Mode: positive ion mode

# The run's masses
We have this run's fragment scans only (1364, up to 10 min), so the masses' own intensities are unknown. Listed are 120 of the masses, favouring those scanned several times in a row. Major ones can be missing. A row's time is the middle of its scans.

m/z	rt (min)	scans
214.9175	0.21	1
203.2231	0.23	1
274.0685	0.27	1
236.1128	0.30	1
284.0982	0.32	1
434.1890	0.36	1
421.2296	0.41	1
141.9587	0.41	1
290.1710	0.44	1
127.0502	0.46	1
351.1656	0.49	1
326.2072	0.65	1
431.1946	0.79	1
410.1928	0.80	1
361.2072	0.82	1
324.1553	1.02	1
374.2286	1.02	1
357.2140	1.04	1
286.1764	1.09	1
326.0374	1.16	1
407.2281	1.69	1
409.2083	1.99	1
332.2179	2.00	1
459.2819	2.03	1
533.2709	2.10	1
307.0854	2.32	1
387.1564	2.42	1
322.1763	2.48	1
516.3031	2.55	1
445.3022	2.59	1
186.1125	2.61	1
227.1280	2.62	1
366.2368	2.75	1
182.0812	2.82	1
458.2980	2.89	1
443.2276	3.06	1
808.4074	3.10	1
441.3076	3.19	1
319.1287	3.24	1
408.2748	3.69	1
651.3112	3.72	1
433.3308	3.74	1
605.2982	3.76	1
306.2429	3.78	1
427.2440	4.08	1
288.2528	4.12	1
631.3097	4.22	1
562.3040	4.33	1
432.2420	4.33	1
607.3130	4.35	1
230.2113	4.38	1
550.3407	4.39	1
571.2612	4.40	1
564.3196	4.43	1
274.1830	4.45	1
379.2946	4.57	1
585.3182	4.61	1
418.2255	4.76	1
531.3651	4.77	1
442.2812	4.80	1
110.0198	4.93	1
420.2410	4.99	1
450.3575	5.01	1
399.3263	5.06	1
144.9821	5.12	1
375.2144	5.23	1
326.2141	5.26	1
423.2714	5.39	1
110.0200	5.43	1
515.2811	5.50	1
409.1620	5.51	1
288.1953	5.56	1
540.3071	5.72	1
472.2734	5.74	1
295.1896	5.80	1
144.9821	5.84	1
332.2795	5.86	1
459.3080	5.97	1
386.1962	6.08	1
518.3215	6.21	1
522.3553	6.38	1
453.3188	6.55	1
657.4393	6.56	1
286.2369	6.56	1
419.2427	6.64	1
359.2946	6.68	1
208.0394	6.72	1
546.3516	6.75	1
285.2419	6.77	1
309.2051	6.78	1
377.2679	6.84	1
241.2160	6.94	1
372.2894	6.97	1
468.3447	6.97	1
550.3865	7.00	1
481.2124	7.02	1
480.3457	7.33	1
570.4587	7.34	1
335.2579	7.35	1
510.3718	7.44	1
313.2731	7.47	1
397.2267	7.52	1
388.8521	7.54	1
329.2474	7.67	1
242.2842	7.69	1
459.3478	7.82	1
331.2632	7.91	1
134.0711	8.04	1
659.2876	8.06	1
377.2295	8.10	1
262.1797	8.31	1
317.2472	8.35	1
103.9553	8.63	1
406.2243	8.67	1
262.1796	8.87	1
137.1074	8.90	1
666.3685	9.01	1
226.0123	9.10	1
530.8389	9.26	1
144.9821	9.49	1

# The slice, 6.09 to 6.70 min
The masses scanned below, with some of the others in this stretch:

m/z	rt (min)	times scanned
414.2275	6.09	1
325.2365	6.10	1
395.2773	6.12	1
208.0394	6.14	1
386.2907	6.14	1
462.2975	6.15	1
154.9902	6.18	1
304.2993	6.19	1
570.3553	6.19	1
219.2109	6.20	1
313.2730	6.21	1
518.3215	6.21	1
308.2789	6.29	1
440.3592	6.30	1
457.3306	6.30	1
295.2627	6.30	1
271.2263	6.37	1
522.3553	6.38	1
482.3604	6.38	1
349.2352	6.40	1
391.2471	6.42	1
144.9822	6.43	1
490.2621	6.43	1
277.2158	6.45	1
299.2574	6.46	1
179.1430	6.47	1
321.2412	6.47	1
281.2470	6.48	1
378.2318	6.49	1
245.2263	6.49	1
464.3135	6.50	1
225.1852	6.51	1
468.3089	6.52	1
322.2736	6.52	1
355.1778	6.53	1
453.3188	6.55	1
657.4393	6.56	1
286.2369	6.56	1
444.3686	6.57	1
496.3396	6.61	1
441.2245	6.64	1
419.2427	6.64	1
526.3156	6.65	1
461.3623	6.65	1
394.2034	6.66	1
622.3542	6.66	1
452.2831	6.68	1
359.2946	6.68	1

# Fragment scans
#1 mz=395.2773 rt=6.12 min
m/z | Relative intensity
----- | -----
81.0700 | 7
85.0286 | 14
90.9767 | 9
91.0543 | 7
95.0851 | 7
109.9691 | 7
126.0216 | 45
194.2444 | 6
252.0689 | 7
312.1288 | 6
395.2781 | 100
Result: Low-mass fragments fit 95.0851 C7H11+, 91.0543 C7H7+, 85.0286 C4H5O2+, 81.0700 C6H9+.

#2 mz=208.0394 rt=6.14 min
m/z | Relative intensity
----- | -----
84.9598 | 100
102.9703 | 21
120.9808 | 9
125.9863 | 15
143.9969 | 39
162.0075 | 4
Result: Likely calcium adduct ion: CaC7H10N3O2+. Confidence 0.80.

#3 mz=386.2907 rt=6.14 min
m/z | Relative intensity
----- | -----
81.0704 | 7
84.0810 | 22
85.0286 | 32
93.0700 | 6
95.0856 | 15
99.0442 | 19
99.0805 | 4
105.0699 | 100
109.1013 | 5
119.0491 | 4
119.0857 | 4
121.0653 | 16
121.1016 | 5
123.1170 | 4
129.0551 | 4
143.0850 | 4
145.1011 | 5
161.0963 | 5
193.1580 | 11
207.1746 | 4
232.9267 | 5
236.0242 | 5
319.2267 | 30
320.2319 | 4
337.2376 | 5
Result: Ion formula probably C21H40NO5+. Confidence 0.66.
Peaks:
  81.0704: C6H9+
  85.0286: C4H5O2+
  93.0700: C7H9+
  95.0856: C7H11+
  99.0442: C5H7O2+
  99.0805: C6H11O+
  105.0699: C8H9+
  109.1013: C8H13+
  119.0491: C8H7O+
  119.0857: C9H11+
  121.0653: C8H9O+
  121.1016: C9H13+
  123.1170: C9H15+
  129.0551: C6H9O3+
  143.0850: C11H11+
  145.1011: C11H13+
  161.0963: C11H13O+
  193.1580: C13H21O+
  207.1746: C14H23O+
  319.2267: C20H31O3+
  337.2376: C20H33O4+

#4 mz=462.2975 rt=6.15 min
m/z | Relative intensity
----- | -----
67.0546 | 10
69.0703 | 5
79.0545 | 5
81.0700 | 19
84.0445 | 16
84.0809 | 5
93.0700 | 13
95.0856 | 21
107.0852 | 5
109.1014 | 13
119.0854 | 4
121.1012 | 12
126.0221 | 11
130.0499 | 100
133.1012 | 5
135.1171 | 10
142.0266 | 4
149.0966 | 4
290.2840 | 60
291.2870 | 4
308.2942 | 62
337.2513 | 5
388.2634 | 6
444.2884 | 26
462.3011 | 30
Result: Likely the lipid LPE O-18:3 (C23H44NO6P, [M+H]+). This scan alone may not settle the call. Confidence 0.76.
Peaks:
  67.0546: C5H7+
  69.0703: C5H9+
  79.0545: C6H7+
  81.0700: C6H9+
  84.0445: C4H6NO+
  84.0809: C5H10N+
  93.0700: C7H9+
  95.0856: C7H11+
  107.0852: C8H11+
  109.1014: C8H13+
  119.0854: C9H11+
  121.1012: C9H13+
  130.0499: C5H8NO3+
  133.1012: C10H13+
  135.1171: C10H15+
  142.0266: C2H9NO4P+
  149.0966: C10H13O+
  290.2840: C20H36N+
  308.2942: C20H38NO+
  337.2513: C17H38O4P+
  444.2884: C23H43NO5P+ (H2O lost)
  462.3011: C23H45NO6P+ (precursor)

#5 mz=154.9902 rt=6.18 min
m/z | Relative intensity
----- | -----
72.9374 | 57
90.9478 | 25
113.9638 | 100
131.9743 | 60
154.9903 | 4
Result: Likely inorganic or metal-containing ion. Confidence 0.80.

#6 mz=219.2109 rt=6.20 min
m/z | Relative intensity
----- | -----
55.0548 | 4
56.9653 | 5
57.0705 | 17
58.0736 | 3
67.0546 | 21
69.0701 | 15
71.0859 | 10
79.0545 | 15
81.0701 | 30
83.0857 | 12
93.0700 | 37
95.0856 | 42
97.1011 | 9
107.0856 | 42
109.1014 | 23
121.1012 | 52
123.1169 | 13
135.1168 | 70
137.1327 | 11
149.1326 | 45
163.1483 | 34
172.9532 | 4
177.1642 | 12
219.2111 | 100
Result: The ion is C16H27+. Confidence 1.00.
Peaks:
  55.0548: C4H7+
  57.0705: C4H9+
  67.0546: C5H7+
  69.0701: C5H9+
  71.0859: C5H11+
  79.0545: C6H7+
  81.0701: C6H9+
  83.0857: C6H11+
  93.0700: C7H9+
  95.0856: C7H11+
  97.1011: C7H13+
  107.0856: C8H11+
  109.1014: C8H13+
  121.1012: C9H13+ (C7H14 lost)
  123.1169: C9H15+ (C7H12 lost)
  135.1168: C10H15+ (C6H12 lost)
  137.1327: C10H17+ (C6H10 lost)
  149.1326: C11H17+ (C5H10 lost)
  163.1483: C12H19+ (C4H8 lost)
  177.1642: C13H21+ (C3H6 lost)
  219.2111: C16H27+ (precursor)

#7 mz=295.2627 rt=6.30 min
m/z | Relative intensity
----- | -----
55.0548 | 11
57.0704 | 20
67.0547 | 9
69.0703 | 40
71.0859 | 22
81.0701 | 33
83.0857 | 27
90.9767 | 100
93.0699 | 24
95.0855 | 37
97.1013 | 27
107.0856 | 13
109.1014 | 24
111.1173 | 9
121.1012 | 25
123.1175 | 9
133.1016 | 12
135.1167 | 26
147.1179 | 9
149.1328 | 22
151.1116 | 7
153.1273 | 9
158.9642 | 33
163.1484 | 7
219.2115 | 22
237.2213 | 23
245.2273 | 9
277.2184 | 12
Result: The ion is C19H35O2+. Confidence 1.00. Likely class: Fatty Acyls.
Peaks:
  55.0548: C4H7+
  57.0704: C4H9+
  67.0547: C5H7+
  69.0703: C5H9+
  71.0859: C5H11+
  81.0701: C6H9+
  83.0857: C6H11+
  93.0699: C7H9+
  95.0855: C7H11+
  97.1013: C7H13+
  107.0856: C8H11+
  109.1014: C8H13+
  111.1173: C8H15+
  121.1012: C9H13+
  123.1175: C9H15+
  133.1016: C10H13+
  135.1167: C10H15+
  147.1179: C11H15+
  149.1328: C11H17+
  151.1116: C10H15O+
  153.1273: C10H17O+
  163.1484: C12H19+
  219.2115: C16H27+ (C3H8O2 lost)
  237.2213: C16H29O+ (C3H6O lost)
  245.2273: C18H29+

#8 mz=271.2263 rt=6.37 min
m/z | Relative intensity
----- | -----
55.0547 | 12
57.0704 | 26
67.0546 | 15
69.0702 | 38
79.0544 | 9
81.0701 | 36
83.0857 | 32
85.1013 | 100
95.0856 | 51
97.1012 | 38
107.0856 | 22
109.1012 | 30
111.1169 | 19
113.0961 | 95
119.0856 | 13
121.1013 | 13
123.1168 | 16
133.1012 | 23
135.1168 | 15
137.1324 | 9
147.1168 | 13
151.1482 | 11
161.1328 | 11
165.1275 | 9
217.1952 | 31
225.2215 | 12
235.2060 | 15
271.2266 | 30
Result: C16H31O3+; most likely C16H30O3 as [M+H]+. No structure assigned. Confidence 0.88.
Peaks:
  55.0547: C4H7+
  57.0704: C4H9+
  67.0546: C5H7+
  69.0702: C5H9+
  79.0544: C6H7+
  81.0701: C6H9+
  83.0857: C6H11+
  85.1013: C6H13+
  95.0856: C7H11+
  97.1012: C7H13+
  107.0856: C8H11+
  109.1012: C8H13+
  111.1169: C8H15+
  113.0961: C7H13O+
  119.0856: C9H11+
  121.1013: C9H13+
  123.1168: C9H15+
  133.1012: C10H13+
  135.1168: C10H15+
  137.1324: C10H17+
  147.1168: C11H15+
  151.1482: C11H19+
  217.1952: C16H25+ (3 H2O lost)
  225.2215: C15H29O+ (CH2O2 lost)
  235.2060: C16H27O+ (2 H2O lost)
  271.2266: C16H31O3+ (precursor)

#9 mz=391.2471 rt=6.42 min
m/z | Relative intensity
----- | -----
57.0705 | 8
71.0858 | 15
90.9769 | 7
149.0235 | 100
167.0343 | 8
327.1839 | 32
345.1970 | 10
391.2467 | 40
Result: Low-mass fragments fit 71.0858 C5H11+, 57.0705 C4H9+.

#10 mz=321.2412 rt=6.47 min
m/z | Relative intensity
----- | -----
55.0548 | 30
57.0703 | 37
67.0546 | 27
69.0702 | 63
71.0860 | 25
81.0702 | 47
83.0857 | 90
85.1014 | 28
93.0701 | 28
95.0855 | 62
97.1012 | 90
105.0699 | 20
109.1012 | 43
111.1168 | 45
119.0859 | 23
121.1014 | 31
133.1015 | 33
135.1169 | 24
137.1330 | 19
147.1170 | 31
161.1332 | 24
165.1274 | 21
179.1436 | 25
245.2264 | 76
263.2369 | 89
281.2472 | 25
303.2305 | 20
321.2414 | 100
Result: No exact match. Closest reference: bempedoic acid, CC(C)(CCCCCC(O)CCCCCC(C)(C)C(=O)O)C(=O)O ([M+H-2H2O]+ 309.2424), shifted by +12.0000 (+C). Ion formula C20H33O3+. The link is tentative.
Peaks:
  55.0548: C4H7+
  57.0703: C4H9+
  67.0546: C5H7+
  69.0702: C5H9+
  81.0702: C6H9+
  83.0857: C6H11+
  93.0701: C7H9+
  95.0855: C7H11+
  97.1012: C7H13+
  105.0699: C8H9+
  109.1012: C8H13+
  111.1168: C8H15+
  119.0859: C9H11+
  121.1014: C9H13+
  133.1015: C10H13+
  135.1169: C10H15+
  137.1330: C10H17+
  147.1170: C11H15+
  161.1332: C12H17+
  165.1274: C11H17O+
  245.2264: C18H29+ (C2H4O3 lost)
  263.2369: C18H31O+ (C2H2O2 lost)
  321.2414: C20H33O3+ (precursor)

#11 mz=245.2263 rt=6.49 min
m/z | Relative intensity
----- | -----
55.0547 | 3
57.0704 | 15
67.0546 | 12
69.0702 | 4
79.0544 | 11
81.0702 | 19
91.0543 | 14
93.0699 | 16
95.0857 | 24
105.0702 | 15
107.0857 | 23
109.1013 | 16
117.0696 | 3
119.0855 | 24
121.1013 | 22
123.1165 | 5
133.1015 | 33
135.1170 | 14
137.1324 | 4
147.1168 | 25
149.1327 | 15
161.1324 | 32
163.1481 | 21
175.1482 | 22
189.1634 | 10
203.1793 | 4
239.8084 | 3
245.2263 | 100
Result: The ion is C18H29+. Confidence 1.00.
Peaks:
  55.0547: C4H7+
  57.0704: C4H9+
  67.0546: C5H7+
  69.0702: C5H9+
  79.0544: C6H7+
  81.0702: C6H9+
  91.0543: C7H7+
  93.0699: C7H9+
  95.0857: C7H11+
  105.0702: C8H9+
  107.0857: C8H11+
  109.1013: C8H13+
  117.0696: C9H9+
  119.0855: C9H11+
  121.1013: C9H13+
  123.1165: C9H15+
  133.1015: C10H13+
  135.1170: C10H15+
  137.1324: C10H17+
  147.1168: C11H15+ (C7H14 lost)
  149.1327: C11H17+ (C7H12 lost)
  161.1324: C12H17+ (C6H12 lost)
  163.1481: C12H19+ (C6H10 lost)
  175.1482: C13H19+ (C5H10 lost)
  189.1634: C14H21+ (C4H8 lost)
  203.1793: C15H23+ (C3H6 lost)
  245.2263: C18H29+ (precursor)

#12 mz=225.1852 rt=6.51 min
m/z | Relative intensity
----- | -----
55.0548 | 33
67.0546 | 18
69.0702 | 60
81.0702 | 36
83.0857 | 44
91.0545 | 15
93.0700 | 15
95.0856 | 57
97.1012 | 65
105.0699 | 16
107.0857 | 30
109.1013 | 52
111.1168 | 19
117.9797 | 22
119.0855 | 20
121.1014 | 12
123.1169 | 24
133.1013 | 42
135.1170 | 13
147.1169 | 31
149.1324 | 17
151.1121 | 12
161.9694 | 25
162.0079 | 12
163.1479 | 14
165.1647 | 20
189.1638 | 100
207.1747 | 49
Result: Level 3: related to the [M+H-H2O]+ ion of 12-Hydroxy lauric acid, O=C(O)CCCCCCCCCCCO, with +C2H2 (+26.0157 Da). That gives C14H25O2+. Most simply C2H2 more (two carbons and a double bond), position undetermined. The link is tentative.
Peaks:
  55.0548: C4H7+
  67.0546: C5H7+
  69.0702: C5H9+
  81.0702: C6H9+
  83.0857: C6H11+
  93.0700: C7H9+
  95.0856: C7H11+
  97.1012: C7H13+
  105.0699: C8H9+
  107.0857: C8H11+
  109.1013: C8H13+
  111.1168: C8H15+
  119.0855: C9H11+
  121.1014: C9H13+
  123.1169: C9H15+
  135.1170: C10H15+ (C4H10O2 lost)
  147.1169: C11H15+
  149.1324: C11H17+ (C3H8O2 lost)
  151.1121: C10H15O+ (C4H10O lost)
  163.1479: C12H19+ (C2H6O2 lost)
  165.1647: C12H21+ (C2H4O2 lost)
  189.1638: C14H21+ (2 H2O lost)
  207.1747: C14H23O+ (H2O lost)

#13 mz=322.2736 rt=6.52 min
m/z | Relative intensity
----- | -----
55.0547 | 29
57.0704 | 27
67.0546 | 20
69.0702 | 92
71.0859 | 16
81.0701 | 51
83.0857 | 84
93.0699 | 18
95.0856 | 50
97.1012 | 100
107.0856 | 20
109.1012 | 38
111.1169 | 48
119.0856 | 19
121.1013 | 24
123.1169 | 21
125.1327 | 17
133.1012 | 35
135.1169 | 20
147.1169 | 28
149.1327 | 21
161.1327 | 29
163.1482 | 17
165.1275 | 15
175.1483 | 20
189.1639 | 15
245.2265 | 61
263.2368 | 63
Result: The ion is C20H36NO2+. Confidence 0.97.
Peaks:
  55.0547: C4H7+
  57.0704: C4H9+
  67.0546: C5H7+
  69.0702: C5H9+
  71.0859: C5H11+
  81.0701: C6H9+
  83.0857: C6H11+
  93.0699: C7H9+
  95.0856: C7H11+
  97.1012: C7H13+
  107.0856: C8H11+
  109.1012: C8H13+
  111.1169: C8H15+
  119.0856: C9H11+
  121.1013: C9H13+
  123.1169: C9H15+
  125.1327: C9H17+
  133.1012: C10H13+
  135.1169: C10H15+
  147.1169: C11H15+
  149.1327: C11H17+
  161.1327: C12H17+
  163.1482: C12H19+
  165.1275: C11H17O+
  175.1483: C13H19+
  189.1639: C14H21+
  245.2265: C18H29+ (C2H7NO2 lost)
  263.2368: C18H31O+ (C2H5NO lost)

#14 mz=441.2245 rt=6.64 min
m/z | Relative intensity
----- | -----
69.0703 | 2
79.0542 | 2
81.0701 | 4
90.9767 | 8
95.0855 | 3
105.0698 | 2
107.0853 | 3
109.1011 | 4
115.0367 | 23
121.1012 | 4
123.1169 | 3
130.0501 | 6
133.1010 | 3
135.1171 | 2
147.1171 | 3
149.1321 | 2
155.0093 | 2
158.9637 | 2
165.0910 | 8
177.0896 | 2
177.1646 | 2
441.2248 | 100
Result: C24H34NaO6+; most likely C24H34O6 as [M+Na]+. No structure assigned. Confidence 0.72.
Peaks:
  69.0703: C5H9+
  79.0542: C6H7+
  81.0701: C6H9+
  95.0855: C7H11+
  105.0698: C8H9+
  107.0853: C8H11+
  109.1011: C8H13+
  115.0367: C3H8NaO3+
  121.1012: C9H13+
  123.1169: C9H15+
  133.1010: C10H13+
  135.1171: C10H15+
  147.1171: C11H15+
  149.1321: C11H17+
  165.0910: C10H13O2+
  177.0896: C9H14NaO2+
  177.1646: C13H21+
  441.2248: C24H34NaO6+ (precursor)

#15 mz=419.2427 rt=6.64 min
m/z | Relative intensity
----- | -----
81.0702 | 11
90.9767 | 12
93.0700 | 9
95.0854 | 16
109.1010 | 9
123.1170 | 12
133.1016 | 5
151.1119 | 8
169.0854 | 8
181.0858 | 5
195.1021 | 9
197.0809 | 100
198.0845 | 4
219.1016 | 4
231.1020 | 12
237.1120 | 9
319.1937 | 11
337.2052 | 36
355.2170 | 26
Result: Appears at about the same time as scan 14, and the two masses fit one molecule, C24H34O6, as [M+Na]+ there and [M+H]+ here. The ion is then C24H35O6+.
Ranked candidates for C24H34O6 [M+H]+:
  COC1=C(OC)C(=O)C(CC=C(C)CCC=C(C)CCCC(C)C(=O)O)=C(C)C1=O (in silico), p=11%
  something else, p=89%
Peaks:
  81.0702: C6H9+
  93.0700: C7H9+
  95.0854: C7H11+
  109.1010: C8H13+
  123.1170: C9H15+
  133.1016: C10H13+
  151.1119: C10H15O+
  169.0854: C9H13O3+
  181.0858: C10H13O3+
  195.1021: C11H15O3+
  197.0809: C10H13O4+
  219.1016: C13H15O3+
  231.1020: C14H15O3+
  237.1120: C13H17O4+

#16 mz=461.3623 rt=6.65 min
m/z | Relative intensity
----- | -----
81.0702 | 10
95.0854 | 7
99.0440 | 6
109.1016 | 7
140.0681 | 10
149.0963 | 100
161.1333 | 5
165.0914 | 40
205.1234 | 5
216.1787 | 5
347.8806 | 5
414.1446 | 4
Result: C29H49O4+; most likely C29H48O4 as [M+H]+. No structure assigned. Confidence 0.80.
Ranked candidates for C29H48O4 [M+H]+:
  13'-carboxy-alpha-tocopherol, Cc1c(C)c2c(c(C)c1O)CCC(C)(CCCC(C)CCCC(C)CCCC(C)C(=O)O)O2, p=44%
  CC(=CCCC(C)(O)CCc1c(C)c(O)c(C)c(C)c1O)CCC=C(C)CCCC(C)(C)O, p=4%
  Cc1c(C)c2c(c(C)c1O)CC1(OO1)C(C)(CCCC(C)CCCC(C)CCCC(C)C)O2, p=3%
  something else, p=49%
Peaks:
  81.0702: C6H9+
  95.0854: C7H11+
  99.0440: C5H7O2+
  109.1016: C8H13+
  149.0963: C10H13O+
  161.1333: C12H17+
  165.0914: C10H13O2+
  205.1234: C13H17O2+

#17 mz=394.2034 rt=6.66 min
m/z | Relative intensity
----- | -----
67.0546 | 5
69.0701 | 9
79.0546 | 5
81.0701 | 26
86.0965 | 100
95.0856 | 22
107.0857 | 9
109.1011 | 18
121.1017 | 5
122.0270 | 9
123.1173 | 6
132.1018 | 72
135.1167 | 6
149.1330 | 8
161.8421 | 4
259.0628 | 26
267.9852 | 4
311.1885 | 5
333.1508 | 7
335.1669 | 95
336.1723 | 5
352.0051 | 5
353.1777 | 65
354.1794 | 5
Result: Ion formula probably C24H28NO4+. This scan alone may not settle the call. Confidence 0.54.
Peaks:
  67.0546: C5H7+
  69.0701: C5H9+
  79.0546: C6H7+
  81.0701: C6H9+
  86.0965: C5H12N+
  95.0856: C7H11+
  107.0857: C8H11+
  109.1011: C8H13+
  121.1017: C9H13+
  123.1173: C9H15+
  132.1018: C6H14NO2+
  135.1167: C10H15+
  149.1330: C11H17+

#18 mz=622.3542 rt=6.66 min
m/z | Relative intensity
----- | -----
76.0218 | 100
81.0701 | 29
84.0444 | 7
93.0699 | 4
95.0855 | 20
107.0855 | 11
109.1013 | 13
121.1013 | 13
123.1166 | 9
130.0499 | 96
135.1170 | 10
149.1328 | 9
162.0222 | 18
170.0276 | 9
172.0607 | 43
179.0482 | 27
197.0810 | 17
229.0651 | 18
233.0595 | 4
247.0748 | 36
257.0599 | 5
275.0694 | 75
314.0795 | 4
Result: C32H52N3O7S+; most likely C32H51N3O7S as [M+H]+. No structure assigned. Confidence 0.77.
Ranked candidates for C32H51N3O7S [M+H]+:
  CC(=O)NC(CCC(=O)NC(CS)C(=O)NCC(=O)OCC=C(C)CCC=C(C)CCC=C(C)CCC=C(C)C)C(=O)O (in silico), p=8%
  CC(=O)NC(CCC(=O)NC(CSCC=C(C)CCC=C(C)CCC=C(C)CCC=C(C)C)C(=O)NCC(=O)O)C(=O)O (in silico), p=3%
  something else, p=89%
Peaks:
  76.0218: C2H6NS+
  81.0701: C6H9+
  84.0444: C4H6NO+
  93.0699: C7H9+
  95.0855: C7H11+
  107.0855: C8H11+
  109.1013: C8H13+
  121.1013: C9H13+
  123.1166: C9H15+
  130.0499: C5H8NO3+
  135.1170: C10H15+
  149.1328: C11H17+
  162.0222: C5H8NO3S+
  170.0276: C7H8NO2S+
  172.0607: C7H10NO4+
  179.0482: C5H11N2O3S+
  197.0810: C10H13O4+
  314.0795: C12H16N3O5S+

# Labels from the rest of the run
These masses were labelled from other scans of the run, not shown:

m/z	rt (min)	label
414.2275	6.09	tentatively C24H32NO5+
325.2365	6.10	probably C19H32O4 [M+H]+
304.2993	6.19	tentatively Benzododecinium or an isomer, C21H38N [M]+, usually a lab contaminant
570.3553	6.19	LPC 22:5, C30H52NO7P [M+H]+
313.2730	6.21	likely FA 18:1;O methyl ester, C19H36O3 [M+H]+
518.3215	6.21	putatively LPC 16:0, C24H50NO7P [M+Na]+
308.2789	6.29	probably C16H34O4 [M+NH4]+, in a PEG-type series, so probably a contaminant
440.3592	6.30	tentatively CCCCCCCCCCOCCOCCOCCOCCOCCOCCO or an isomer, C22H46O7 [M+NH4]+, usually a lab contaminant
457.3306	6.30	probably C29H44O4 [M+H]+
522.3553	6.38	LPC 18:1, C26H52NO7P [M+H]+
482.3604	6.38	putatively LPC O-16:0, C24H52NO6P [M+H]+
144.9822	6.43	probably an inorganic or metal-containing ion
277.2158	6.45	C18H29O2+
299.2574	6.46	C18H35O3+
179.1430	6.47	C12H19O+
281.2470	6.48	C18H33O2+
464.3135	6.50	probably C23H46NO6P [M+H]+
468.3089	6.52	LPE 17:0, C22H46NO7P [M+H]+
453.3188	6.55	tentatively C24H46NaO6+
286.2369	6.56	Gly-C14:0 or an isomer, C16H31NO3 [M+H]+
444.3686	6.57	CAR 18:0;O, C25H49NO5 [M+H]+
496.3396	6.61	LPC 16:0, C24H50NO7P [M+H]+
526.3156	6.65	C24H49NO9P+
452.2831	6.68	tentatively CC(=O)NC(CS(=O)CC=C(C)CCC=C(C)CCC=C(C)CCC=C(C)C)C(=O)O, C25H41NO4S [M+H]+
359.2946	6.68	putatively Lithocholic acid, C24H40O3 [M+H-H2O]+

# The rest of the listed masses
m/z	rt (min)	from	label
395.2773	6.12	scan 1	unassigned
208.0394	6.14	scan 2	probably a calcium adduct ion
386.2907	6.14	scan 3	tentatively C21H40NO5+
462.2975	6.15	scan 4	likely LPE O-18:3, C23H44NO6P [M+H]+
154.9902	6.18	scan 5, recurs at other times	probably an inorganic or metal-containing ion (perhaps background, or a peak's tail)
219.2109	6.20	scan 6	C16H27+
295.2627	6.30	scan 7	C19H35O2+
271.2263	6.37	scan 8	probably C16H30O3 [M+H]+
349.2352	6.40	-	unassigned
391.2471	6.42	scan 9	unassigned
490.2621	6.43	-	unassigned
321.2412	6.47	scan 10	C20H33O3+
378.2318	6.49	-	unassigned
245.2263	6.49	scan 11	C18H29+
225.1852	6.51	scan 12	C14H25O2+
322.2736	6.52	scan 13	C20H36NO2+
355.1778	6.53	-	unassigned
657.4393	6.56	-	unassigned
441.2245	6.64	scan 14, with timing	probably [M+Na]+ of the molecule that gives 419.2427 (C24H34O6)
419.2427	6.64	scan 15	probably C24H34O6 [M+H]+
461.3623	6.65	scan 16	probably C29H48O4 [M+H]+
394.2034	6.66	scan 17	tentatively C24H28NO4+
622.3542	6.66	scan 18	probably C32H51N3O7S [M+H]+

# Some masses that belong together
- At 6.64 min, 2 masses probably come from one molecule, C24H34O6: 419.2427 [M+H]+ and 441.2245 [M+Na]+.